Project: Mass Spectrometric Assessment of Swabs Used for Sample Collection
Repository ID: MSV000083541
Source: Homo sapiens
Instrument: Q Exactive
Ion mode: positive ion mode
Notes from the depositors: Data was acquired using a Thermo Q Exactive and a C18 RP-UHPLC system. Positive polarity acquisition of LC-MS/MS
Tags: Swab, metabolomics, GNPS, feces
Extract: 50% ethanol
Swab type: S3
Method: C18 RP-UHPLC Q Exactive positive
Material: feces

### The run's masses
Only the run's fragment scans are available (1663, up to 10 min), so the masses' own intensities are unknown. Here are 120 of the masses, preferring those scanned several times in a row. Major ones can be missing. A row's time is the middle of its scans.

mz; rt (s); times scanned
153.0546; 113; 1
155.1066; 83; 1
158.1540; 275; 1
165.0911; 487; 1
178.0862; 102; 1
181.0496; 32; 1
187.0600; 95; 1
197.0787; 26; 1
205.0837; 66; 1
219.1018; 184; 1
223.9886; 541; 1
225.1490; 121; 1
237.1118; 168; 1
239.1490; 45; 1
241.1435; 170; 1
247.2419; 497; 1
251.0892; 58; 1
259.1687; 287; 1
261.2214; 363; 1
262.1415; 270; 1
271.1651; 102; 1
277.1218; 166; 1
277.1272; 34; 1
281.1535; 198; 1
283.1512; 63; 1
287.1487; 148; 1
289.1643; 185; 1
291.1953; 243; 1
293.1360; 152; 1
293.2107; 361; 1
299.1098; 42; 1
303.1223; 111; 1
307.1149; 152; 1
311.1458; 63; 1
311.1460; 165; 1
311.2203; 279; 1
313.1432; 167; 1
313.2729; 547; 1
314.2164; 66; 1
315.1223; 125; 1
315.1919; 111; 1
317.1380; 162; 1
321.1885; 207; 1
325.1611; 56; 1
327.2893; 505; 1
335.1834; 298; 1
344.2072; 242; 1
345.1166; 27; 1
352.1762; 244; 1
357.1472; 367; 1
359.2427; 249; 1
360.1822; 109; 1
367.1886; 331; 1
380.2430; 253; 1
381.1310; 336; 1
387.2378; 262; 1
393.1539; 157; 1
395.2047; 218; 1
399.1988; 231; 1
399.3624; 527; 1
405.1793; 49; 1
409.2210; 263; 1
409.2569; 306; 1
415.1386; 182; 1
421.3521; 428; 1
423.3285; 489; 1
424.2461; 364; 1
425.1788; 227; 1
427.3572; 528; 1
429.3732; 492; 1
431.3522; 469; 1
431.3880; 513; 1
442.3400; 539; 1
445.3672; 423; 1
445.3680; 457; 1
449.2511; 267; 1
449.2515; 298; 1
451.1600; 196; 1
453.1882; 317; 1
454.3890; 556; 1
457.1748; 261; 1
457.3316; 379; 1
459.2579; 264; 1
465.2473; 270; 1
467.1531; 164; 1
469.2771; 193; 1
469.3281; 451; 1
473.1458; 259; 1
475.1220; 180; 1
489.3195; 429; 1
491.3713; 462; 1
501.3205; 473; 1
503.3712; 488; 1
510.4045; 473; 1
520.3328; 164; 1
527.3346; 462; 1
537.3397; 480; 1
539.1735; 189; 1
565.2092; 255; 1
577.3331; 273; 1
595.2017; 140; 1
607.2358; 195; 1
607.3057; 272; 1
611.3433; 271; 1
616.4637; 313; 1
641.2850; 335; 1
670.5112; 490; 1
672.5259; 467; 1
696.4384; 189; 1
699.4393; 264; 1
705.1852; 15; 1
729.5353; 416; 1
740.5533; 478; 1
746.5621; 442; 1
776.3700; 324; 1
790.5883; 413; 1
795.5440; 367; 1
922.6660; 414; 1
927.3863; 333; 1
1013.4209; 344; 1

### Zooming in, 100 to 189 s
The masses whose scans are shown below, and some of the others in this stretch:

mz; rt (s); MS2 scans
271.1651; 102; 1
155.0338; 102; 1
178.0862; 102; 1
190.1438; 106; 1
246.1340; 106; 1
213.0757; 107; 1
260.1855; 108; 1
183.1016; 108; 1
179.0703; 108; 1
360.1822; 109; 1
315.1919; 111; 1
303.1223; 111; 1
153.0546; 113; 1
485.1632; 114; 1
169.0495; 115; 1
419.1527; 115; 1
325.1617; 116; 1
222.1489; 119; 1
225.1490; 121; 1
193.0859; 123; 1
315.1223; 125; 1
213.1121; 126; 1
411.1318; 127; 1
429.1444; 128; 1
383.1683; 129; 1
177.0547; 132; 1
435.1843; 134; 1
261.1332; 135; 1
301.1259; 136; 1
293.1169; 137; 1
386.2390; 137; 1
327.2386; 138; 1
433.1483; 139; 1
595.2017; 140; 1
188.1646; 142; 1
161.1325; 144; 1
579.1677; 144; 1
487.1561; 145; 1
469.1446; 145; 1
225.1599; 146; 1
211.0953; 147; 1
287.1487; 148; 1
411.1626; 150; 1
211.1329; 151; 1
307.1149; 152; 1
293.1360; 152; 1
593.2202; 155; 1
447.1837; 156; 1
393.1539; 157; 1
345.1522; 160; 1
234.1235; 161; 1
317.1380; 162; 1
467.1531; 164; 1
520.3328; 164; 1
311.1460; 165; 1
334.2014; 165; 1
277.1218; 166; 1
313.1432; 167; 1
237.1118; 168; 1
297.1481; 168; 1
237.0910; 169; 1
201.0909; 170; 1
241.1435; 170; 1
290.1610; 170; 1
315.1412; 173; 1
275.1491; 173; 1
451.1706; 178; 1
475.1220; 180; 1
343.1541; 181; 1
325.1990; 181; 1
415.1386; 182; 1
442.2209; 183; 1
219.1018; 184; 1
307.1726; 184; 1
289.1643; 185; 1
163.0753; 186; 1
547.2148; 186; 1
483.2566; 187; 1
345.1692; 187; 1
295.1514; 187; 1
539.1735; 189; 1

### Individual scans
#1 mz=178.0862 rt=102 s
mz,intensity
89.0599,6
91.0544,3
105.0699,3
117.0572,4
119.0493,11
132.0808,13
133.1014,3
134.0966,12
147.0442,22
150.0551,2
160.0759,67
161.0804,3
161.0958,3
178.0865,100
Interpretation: Ion C10H12NO2+, likely [M+H]+ of C10H11NO2; structure open. Confidence 0.87.
Structure candidates for C10H11NO2 [M+H]+, most likely first: CN1CC23CC1C=CC2=CC(=O)O3: 0.06; 3-(methylaminomethyl)-3H-2-benzofuran-1-one, CNCC1OC(=O)c2ccccc21: 0.06; none of these: 0.88
Annotated peaks: 91.0544 C7H7+ loss of C3H5NO2; 105.0699 C8H9+ loss of C2H3NO2; 119.0493 C8H7O+ loss of C2H5NO; 132.0808 C9H10N+ loss of CH2O2; 134.0966 C9H12N+ loss of CO2; 147.0442 C9H7O2+ loss of CH5N; 160.0759 C10H10NO+ loss of H2O; 178.0865 precursor

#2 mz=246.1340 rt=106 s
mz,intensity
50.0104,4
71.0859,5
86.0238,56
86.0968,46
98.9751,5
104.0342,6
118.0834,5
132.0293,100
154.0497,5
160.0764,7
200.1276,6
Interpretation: Ion C11H20NO5+, likely [M+H]+ of C11H19NO5; structure open. Confidence 0.97. Likely class: Carboxylic acids and derivatives.
Structure candidates for C11H19NO5 [M+H]+, most likely first: CCCCCC(=O)CC(NCC(=O)O)C(=O)O (in silico): 0.20; none of these: 0.80
Annotated peaks: 71.0859 C5H11+; 86.0238 C3H4NO2+; 86.0968 C5H12N+; 104.0342 C3H6NO3+; 132.0293 C4H6NO4+; 160.0764 C10H10NO+; 200.1276 C10H18NO3+ loss of CH2O2

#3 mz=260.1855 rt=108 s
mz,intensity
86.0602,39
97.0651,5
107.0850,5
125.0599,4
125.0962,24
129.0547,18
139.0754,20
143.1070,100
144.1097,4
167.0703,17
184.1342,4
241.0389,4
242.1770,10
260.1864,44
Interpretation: The ion is C13H26NO4+. Confidence 0.99.
Annotated peaks: 86.0602 C4H8NO+; 97.0651 C6H9O+; 107.0850 C8H11+; 125.0599 C7H9O2+; 125.0962 C8H13O+; 129.0547 C6H9O3+; 139.0754 C8H11O2+; 143.1070 C8H15O2+; 184.1342 C10H18NO2+ loss of C3H8O2; 260.1864 precursor

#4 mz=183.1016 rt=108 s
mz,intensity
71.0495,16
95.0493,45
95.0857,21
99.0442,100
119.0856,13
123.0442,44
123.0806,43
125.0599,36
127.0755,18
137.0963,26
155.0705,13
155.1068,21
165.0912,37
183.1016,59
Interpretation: The ion is C10H15O3+. Confidence 0.97.
Annotated peaks: 71.0495 C4H7O+; 95.0493 C6H7O+ loss of C4H8O2; 95.0857 C7H11+ loss of C3H4O3; 99.0442 C5H7O2+ loss of C5H8O; 119.0856 C9H11+ loss of CH2O2 + H2O; 123.0442 C7H7O2+ loss of C3H8O; 123.0806 C8H11O+ loss of C2H4O2; 125.0599 C7H9O2+ loss of C3H6O; 127.0755 C7H11O2+ loss of C3H4O; 137.0963 C9H13O+ loss of CH2O2; 155.0705 C8H11O3+ loss of C2H4; 155.1068 C9H15O2+ loss of CO; 165.0912 C10H13O2+ loss of H2O; 183.1016 precursor

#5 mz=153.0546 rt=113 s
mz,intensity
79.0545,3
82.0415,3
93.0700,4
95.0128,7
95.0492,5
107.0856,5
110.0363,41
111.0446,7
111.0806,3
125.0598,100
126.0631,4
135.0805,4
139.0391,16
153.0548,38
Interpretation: The ion is C8H9O3+. Confidence 1.00.
Annotated peaks: 95.0128 C5H3O2+ loss of C3H6O; 95.0492 C6H7O+ loss of C2H2O2; 110.0363 C6H6O2+•; 111.0446 C6H7O2+ loss of C2H2O; 125.0598 C7H9O2+ loss of CO; 139.0391 C7H7O3+ loss of CH2; 153.0548 precursor

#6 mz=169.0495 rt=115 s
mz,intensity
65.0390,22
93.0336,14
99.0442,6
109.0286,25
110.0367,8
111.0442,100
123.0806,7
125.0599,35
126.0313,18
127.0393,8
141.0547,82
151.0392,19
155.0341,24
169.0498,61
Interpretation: The ion is C8H9O4+. Confidence 1.00.
Annotated peaks: 65.0390 C5H5+; 93.0336 C6H5O+ loss of C2H4O3; 99.0442 C5H7O2+ loss of C3H2O2; 109.0286 C6H5O2+ loss of C2H4O2; 111.0442 C6H7O2+ loss of C2H2O2; 125.0599 C7H9O2+ loss of CO2; 126.0313 C6H6O3+•; 127.0393 C6H7O3+ loss of C2H2O; 141.0547 C7H9O3+ loss of CO; 151.0392 C8H7O3+ loss of H2O; 155.0341 C7H7O4+ loss of CH2; 169.0498 precursor

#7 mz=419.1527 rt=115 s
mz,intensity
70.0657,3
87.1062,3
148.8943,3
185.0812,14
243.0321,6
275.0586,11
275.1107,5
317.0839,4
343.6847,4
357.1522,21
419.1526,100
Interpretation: Low-mass fragments fit 70.0657 C4H8N+. Possible markers: 70.0657 (proline immonium). Formula: undetermined. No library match.

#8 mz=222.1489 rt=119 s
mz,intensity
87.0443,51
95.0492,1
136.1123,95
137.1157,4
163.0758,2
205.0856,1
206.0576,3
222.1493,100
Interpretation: The ion is C13H20NO2+. Confidence 1.00.
Annotated peaks: 87.0443 C4H7O2+; 136.1123 C9H14N+ loss of C4H6O2; 222.1493 precursor

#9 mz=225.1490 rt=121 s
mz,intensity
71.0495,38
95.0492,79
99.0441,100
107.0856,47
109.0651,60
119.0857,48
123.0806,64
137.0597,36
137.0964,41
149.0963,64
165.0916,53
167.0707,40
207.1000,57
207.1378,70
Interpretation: The ion is C13H21O3+. Confidence 1.00.
Annotated peaks: 71.0495 C4H7O+; 95.0492 C6H7O+; 99.0441 C5H7O2+; 107.0856 C8H11+; 109.0651 C7H9O+; 119.0857 C9H11+; 123.0806 C8H11O+; 137.0597 C8H9O2+ loss of C5H12O; 137.0964 C9H13O+ loss of C4H8O2; 149.0963 C10H13O+ loss of C3H8O2; 165.0916 C10H13O2+ loss of C3H8O; 167.0707 C9H11O3+ loss of C4H10; 207.1378 C13H19O2+ loss of H2O

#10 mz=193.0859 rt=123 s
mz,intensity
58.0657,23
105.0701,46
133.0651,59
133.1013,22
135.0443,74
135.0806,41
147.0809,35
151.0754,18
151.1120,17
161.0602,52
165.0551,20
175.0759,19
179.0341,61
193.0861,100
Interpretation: The ion is C11H13O3+. Confidence 1.00.
Annotated peaks: 105.0701 C8H9+ loss of C3H4O3; 133.0651 C9H9O+ loss of C2H4O2; 135.0443 C8H7O2+ loss of C3H6O; 135.0806 C9H11O+ loss of C2H2O2; 147.0809 C10H11O+ loss of CH2O2; 151.0754 C9H11O2+ loss of C2H2O; 161.0602 C10H9O2+ loss of CH4O; 165.0551 C9H9O3+ loss of C2H4; 175.0759 C11H11O2+ loss of H2O; 193.0861 precursor

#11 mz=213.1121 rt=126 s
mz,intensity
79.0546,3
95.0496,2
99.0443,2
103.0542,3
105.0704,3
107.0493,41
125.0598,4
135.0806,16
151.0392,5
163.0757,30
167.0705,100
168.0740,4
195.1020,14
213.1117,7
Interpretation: The ion is C11H17O4+. Confidence 1.00. Likely class: Phenols.
Annotated peaks: 107.0493 C7H7O+; 125.0598 C7H9O2+ loss of C4H8O2; 135.0806 C9H11O+ loss of C2H6O3; 151.0392 C8H7O3+; 163.0757 C10H11O2+; 167.0705 C9H11O3+ loss of C2H6O; 195.1020 C11H15O3+ loss of H2O; 213.1117 precursor

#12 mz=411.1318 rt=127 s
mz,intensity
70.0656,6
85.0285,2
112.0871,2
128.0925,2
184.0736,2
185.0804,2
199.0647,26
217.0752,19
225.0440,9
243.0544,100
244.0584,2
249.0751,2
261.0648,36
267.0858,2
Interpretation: Reads as metal adduct ion. Confidence 0.69.

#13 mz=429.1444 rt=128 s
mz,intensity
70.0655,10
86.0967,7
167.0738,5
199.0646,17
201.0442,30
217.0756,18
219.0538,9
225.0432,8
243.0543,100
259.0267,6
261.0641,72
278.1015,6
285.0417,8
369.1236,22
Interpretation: Mass differences fit C2H4O2 to 369.1236. Low-mass fragments fit 86.0967 C5H12N+, 70.0655 C4H8N+. Formula: undetermined. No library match.

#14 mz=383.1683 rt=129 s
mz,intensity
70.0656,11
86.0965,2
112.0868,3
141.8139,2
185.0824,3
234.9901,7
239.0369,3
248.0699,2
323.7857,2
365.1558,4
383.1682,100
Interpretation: Low-mass fragments fit 112.0868 C5H10N3+, 86.0965 C5H12N+, 70.0656 C4H8N+. Possible markers: 86.0965 (leucine or isoleucine immonium), 70.0656 (proline immonium). Formula: undetermined. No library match.

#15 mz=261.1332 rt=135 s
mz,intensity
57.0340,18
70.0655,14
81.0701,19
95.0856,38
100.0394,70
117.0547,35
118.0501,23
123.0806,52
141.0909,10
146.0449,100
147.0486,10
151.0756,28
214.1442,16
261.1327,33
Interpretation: Mass differences fit C6H12O6 to 81.0701. Low-mass fragments fit 123.0806 C8H11O+, 117.0547 C5H9O3+, 100.0394 C4H6NO2+, 95.0856 C7H11+, 81.0701 C6H9+, 70.0655 C4H8N+, 57.0340 C3H5O+. Formula: undetermined. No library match.

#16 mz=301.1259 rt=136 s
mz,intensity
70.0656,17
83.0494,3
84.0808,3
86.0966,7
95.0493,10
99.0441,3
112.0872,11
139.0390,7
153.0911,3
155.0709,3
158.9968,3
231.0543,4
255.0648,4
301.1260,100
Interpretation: Low-mass fragments fit 99.0441 C5H7O2+, 95.0493 C6H7O+, 86.0966 C5H12N+, 84.0808 C5H10N+, 83.0494 C5H7O+, 70.0656 C4H8N+. Possible markers: 86.0966 (leucine or isoleucine immonium), 84.0808 (lysine or pipecolate immonium), 70.0656 (proline immonium). Formula: undetermined. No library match.

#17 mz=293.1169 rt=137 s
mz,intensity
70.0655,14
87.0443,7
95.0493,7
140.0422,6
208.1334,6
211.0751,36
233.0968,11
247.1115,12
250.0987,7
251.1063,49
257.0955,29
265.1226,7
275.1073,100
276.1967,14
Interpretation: Mass differences fit H2O to 275.1073, 2 H2O to 257.0955, C2H2O to 251.1063, CH2O2 to 247.1115. Low-mass fragments fit 95.0493 C6H7O+, 87.0443 C4H7O2+, 70.0655 C4H8N+. Ranked ion formulas (unconfirmed): C11H21N2O5S+, score 0.28. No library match.

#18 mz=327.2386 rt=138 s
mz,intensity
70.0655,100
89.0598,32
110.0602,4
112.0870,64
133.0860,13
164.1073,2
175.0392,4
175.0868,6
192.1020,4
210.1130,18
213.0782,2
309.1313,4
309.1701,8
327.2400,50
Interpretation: Low-mass fragments fit 112.0870 C5H10N3+, 89.0598 C4H9O2+, 70.0655 C4H8N+. Possible markers: 89.0598 (polyethylene glycol unit), 70.0655 (proline immonium). Formula: undetermined. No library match.

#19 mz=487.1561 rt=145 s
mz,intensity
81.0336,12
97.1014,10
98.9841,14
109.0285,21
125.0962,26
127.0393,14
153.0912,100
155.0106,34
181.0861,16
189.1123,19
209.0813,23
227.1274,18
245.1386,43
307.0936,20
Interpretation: A weak lead: LPI 9:1;O2, C18H33O14P, [M+H-H2O]+. Confidence 0.76.
Annotated peaks: 81.0336 C5H5O+; 97.1014 C7H13+; 98.9841 H4O4P+; 109.0285 C6H5O2+; 125.0962 C8H13O+; 127.0393 C6H7O3+; 153.0912 C9H13O2+; 155.0106 C3H8O5P+; 181.0861 C10H13O3+; 189.1123 C9H17O4+; 209.0813 C11H13O4+; 227.1274 C12H19O4+; 245.1386 C12H21O5+; 307.0936 C12H20O7P+

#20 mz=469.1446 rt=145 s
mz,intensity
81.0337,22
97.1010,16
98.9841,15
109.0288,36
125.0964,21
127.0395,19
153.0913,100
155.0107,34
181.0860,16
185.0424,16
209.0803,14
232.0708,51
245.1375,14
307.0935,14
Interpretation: Appears at about the same time as scan 19, and the two masses fit one molecule, C18H33O14P, as [M+H-H2O]+ there and [M+H-2H2O]+ here. Going by this scan only: Mass differences fit C6H10O5 to 307.0935. Low-mass fragments fit 127.0395 C6H7O3+, 125.0964 C8H13O+, 109.0288 C6H5O2+, 97.1010 C7H13+, 81.0337 C5H5O+. Ranked ion formulas (unconfirmed): C23H26NaO9+, score 0.13. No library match.

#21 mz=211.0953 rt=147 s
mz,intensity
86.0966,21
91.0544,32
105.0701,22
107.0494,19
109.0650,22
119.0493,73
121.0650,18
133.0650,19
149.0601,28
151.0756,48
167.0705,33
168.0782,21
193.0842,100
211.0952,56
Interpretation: Mass differences fit H2O to 193.0842, C2H4O2 to 151.0756. Low-mass fragments fit 121.0650 C8H9O+, 109.0650 C7H9O+, 107.0494 C7H7O+, 105.0701 C8H9+, 91.0544 C7H7+. Possible markers: 91.0544 (benzyl or tropylium). Formula: undetermined. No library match.

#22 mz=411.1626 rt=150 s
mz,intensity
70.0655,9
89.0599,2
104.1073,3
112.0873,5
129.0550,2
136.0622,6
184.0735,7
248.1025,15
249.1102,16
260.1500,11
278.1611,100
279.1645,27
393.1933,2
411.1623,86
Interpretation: Ion C18H28NaO9+, likely [M+Na]+ of C18H28O9; structure open.

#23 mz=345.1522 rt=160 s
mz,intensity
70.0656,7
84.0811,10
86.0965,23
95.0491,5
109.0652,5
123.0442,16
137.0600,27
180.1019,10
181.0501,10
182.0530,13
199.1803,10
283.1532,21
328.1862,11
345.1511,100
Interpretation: Low-mass fragments fit 123.0442 C7H7O2+, 109.0652 C7H9O+, 95.0491 C6H7O+, 86.0965 C5H12N+, 84.0811 C5H10N+, 70.0656 C4H8N+. Possible markers: 86.0965 (leucine or isoleucine immonium), 84.0811 (lysine or pipecolate immonium), 70.0656 (proline immonium). Formula: undetermined. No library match.

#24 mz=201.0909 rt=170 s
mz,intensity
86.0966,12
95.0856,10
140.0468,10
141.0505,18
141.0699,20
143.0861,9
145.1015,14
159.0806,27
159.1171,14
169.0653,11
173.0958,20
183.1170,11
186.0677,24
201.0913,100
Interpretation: Mass differences fit CO to 173.0958, CH4O to 169.0653, C2H2O to 159.0806, C2H4O2 to 141.0699. Low-mass fragments fit 145.1015 C11H13+, 143.0861 C11H11+, 141.0699 C11H9+, 95.0856 C7H11+, 86.0966 C5H12N+. Possible markers: 86.0966 (leucine or isoleucine immonium). Formula: undetermined. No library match.

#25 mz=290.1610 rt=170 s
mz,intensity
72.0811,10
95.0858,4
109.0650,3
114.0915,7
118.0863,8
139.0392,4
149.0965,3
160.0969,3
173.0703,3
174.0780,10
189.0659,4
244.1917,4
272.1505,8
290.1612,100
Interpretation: Mass differences fit H2O to 272.1505. Low-mass fragments fit 118.0863 C5H12NO2+, 114.0915 C6H12NO+, 109.0650 C7H9O+, 95.0858 C7H11+, 72.0811 C4H10N+. Formula: undetermined. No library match.

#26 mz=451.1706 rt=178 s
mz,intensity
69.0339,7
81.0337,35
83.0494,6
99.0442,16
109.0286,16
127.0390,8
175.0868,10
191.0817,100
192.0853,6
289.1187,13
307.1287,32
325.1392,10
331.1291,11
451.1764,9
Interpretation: Mass differences fit C6H10O5 to 289.1187. Ranked ion formulas (unconfirmed): C21H27N2O9+, score 0.86. The first would be C21H26N2O9 as [M+H]+. Assuming C21H27N2O9+: fragments: 331.1291 C17H19N2O5+, 325.1392 C15H21N2O6+, 307.1287 C15H19N2O5+, 289.1187 C15H17N2O4+, 191.0817 C10H11N2O2+, 175.0868 C10H11N2O+, 127.0390 C6H7O3+, 109.0286 C6H5O2+, 99.0442 C5H7O2+, 83.0494 C5H7O+, 81.0337 C5H5O+, 69.0339 C4H5O+. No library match.

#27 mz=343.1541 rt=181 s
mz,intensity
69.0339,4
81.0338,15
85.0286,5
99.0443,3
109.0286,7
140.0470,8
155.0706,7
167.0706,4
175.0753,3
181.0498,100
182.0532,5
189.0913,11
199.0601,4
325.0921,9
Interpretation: Ion formula probably C20H23O5+. Confidence 0.69.
Annotated peaks: 69.0339 C4H5O+; 81.0338 C5H5O+; 85.0286 C4H5O2+; 109.0286 C6H5O2+; 155.0706 C8H11O3+; 181.0498 C9H9O4+; 189.0913 C12H13O2+

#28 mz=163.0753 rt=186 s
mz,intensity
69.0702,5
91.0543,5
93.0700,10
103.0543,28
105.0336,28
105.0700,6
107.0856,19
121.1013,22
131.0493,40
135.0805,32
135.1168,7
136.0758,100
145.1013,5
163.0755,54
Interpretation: The ion is C10H11O2+. Confidence 1.00.
Annotated peaks: 91.0543 C7H7+ loss of C3H4O2; 93.0700 C7H9+ loss of C3H2O2; 103.0543 C8H7+ loss of C2H4O2; 105.0336 C7H5O+ loss of C3H6O; 105.0700 C8H9+ loss of C2H2O2; 107.0856 C8H11+ loss of C2O2; 131.0493 C9H7O+ loss of CH4O; 135.0805 C9H11O+ loss of CO; 163.0755 precursor

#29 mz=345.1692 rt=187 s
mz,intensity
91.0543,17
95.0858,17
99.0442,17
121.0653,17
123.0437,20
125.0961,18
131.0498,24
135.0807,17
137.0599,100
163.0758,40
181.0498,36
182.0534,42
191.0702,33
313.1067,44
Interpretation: Low-mass fragments fit 135.0807 C9H11O+, 121.0653 C8H9O+, 99.0442 C5H7O2+, 95.0858 C7H11+, 91.0543 C7H7+. Possible markers: 91.0543 (benzyl or tropylium). Formula: undetermined. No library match.

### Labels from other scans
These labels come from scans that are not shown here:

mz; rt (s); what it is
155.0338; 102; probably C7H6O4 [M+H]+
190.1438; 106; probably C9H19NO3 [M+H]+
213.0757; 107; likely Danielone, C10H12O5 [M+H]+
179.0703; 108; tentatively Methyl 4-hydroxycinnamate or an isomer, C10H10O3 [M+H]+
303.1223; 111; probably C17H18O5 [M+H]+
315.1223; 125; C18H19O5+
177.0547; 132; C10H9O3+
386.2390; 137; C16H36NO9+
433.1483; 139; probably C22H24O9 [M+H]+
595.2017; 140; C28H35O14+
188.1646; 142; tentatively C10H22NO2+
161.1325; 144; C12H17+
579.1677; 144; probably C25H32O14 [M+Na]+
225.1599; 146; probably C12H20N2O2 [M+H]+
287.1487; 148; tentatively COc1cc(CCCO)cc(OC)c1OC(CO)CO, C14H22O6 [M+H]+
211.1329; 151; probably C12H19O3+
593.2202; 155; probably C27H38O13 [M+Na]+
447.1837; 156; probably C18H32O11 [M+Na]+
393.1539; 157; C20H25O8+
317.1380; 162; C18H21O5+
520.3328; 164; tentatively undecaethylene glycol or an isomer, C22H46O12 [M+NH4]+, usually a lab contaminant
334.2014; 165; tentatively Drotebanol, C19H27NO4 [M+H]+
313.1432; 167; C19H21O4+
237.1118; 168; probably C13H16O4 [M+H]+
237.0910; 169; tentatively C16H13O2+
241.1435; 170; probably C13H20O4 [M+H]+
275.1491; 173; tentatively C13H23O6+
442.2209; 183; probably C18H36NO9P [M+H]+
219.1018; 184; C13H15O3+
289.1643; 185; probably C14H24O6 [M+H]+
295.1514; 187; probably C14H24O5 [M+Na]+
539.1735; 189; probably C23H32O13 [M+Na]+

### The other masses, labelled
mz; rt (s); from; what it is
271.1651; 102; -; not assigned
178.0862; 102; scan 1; probably C10H11NO2 [M+H]+
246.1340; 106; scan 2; probably C11H19NO5 [M+H]+
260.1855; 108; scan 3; C13H26NO4+
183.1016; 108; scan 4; C10H15O3+
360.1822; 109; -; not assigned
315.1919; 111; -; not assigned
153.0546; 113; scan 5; C8H9O3+
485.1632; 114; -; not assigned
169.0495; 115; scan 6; C8H9O4+
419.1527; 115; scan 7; not assigned
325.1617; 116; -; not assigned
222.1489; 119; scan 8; C13H20NO2+
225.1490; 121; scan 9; C13H21O3+
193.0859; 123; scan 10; C11H13O3+
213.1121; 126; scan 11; C11H17O4+
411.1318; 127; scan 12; probably a metal adduct ion
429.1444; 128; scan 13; not assigned
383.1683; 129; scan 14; not assigned
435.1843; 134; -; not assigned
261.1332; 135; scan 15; not assigned
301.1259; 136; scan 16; not assigned
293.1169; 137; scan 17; not assigned
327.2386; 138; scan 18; not assigned
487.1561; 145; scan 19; tentatively LPI 9:1;O2, C18H33O14P [M+H-H2O]+
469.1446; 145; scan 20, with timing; probably [M+H-2H2O]+ of the molecule that gives 487.1561 (tentatively LPI 9:1;O2)
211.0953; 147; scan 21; not assigned
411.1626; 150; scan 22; probably C18H28O9 [M+Na]+
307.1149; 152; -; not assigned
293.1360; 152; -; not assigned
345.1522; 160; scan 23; not assigned
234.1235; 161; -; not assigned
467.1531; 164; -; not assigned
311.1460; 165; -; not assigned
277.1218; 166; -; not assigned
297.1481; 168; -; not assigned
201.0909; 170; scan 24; not assigned
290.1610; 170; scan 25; not assigned
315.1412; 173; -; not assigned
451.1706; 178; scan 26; not assigned
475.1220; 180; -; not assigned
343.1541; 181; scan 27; tentatively C20H23O5+
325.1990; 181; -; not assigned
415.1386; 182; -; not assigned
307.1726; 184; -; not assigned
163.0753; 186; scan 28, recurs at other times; C10H11O2+ (perhaps background, or a peak's tail)
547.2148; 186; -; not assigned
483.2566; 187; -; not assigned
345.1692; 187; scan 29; not assigned

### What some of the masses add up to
- At 145 s, 2 masses probably come from one molecule, tentatively LPI 9:1;O2 (C18H33O14P): 487.1561 [M+H-H2O]+ and 469.1446 [M+H-2H2O]+.